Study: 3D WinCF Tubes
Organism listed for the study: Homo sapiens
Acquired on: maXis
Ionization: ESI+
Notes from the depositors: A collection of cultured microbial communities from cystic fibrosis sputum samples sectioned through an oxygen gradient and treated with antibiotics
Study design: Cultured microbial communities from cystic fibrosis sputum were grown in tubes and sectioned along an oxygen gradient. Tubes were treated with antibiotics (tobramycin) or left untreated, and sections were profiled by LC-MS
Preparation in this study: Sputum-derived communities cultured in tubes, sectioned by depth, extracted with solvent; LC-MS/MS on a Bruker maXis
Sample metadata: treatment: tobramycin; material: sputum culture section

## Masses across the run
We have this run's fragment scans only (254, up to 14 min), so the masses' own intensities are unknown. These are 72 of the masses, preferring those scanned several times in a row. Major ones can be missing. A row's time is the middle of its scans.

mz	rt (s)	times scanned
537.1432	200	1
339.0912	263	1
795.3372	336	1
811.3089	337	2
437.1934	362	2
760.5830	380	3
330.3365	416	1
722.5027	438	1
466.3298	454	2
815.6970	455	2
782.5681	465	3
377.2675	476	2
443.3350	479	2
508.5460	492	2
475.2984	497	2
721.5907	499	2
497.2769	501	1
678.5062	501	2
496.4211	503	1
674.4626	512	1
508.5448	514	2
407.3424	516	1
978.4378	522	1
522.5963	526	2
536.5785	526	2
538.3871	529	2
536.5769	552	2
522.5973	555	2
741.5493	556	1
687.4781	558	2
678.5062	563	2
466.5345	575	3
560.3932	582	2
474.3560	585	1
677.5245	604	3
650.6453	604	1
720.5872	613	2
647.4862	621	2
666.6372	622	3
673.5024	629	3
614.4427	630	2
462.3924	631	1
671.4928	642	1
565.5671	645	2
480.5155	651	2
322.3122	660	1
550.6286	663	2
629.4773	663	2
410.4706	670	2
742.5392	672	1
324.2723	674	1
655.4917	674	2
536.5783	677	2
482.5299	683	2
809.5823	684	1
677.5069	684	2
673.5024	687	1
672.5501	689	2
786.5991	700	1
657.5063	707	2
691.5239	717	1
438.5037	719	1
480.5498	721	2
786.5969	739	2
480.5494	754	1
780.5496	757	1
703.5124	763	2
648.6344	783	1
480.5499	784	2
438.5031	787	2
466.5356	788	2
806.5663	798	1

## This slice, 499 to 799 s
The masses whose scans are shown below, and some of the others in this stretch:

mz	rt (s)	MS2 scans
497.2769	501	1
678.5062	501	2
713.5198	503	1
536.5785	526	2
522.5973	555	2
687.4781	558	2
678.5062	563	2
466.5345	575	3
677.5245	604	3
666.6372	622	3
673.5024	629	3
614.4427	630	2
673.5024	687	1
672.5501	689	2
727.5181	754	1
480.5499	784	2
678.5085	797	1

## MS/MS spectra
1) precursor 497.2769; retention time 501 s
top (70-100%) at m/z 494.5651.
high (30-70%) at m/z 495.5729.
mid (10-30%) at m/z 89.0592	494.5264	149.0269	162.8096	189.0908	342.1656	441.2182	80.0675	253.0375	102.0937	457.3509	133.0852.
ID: Tentative composition C30H38N2NaO3+. This ion alone may not settle the call. Much of the strong signal is not assigned to this ion.

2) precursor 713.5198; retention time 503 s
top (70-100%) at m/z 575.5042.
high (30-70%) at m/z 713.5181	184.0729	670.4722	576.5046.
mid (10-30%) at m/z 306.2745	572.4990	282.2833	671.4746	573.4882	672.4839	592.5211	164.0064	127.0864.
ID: Precursor loses C3H6 to 671.4746, C2H8NO4P to 572.4990.

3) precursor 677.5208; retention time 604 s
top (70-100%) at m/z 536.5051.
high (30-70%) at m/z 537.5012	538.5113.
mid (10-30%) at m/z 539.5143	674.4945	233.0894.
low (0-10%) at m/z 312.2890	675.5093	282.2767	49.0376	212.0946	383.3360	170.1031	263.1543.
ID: Tentative composition C36H74N2O7P+.
Peak assignments: 282.2767 C18H36NO+ | 312.2890 C19H38NO2+ | 536.5051 C34H66NO3+

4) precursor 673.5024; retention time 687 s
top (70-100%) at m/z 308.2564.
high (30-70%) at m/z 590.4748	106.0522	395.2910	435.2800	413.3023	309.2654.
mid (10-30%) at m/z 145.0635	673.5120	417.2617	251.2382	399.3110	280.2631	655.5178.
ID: No annotation.

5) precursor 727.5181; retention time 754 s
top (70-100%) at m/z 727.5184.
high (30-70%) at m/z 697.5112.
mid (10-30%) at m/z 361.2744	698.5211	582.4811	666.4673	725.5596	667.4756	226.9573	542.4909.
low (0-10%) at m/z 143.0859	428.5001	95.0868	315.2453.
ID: Fragments with one fitting formula: 143.0859 C11H11+.

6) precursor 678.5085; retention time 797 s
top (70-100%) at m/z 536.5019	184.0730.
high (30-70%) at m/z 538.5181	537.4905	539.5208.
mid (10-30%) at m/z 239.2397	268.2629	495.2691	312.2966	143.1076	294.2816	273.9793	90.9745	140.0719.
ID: Tentative composition C36H73NO8P+.
Peak assignments: 268.2629 C17H34NO+ | 536.5019 C34H66NO3+ | 537.4905 C34H65O4+ | 538.5181 C34H68NO3+

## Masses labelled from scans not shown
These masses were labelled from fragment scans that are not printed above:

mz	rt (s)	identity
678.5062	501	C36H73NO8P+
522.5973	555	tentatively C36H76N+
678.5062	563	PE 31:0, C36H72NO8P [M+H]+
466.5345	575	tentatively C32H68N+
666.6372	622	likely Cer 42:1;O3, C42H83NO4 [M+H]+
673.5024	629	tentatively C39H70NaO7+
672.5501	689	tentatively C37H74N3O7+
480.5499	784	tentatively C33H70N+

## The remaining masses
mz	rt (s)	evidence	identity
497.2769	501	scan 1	tentatively C30H38N2NaO3+ (the spectrum may be mixed)
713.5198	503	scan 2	unassigned
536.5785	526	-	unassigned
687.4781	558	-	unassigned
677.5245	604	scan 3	tentatively C36H74N2O7P+
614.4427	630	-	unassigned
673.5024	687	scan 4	unassigned
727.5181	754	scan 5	unassigned
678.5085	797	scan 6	tentatively C36H73NO8P+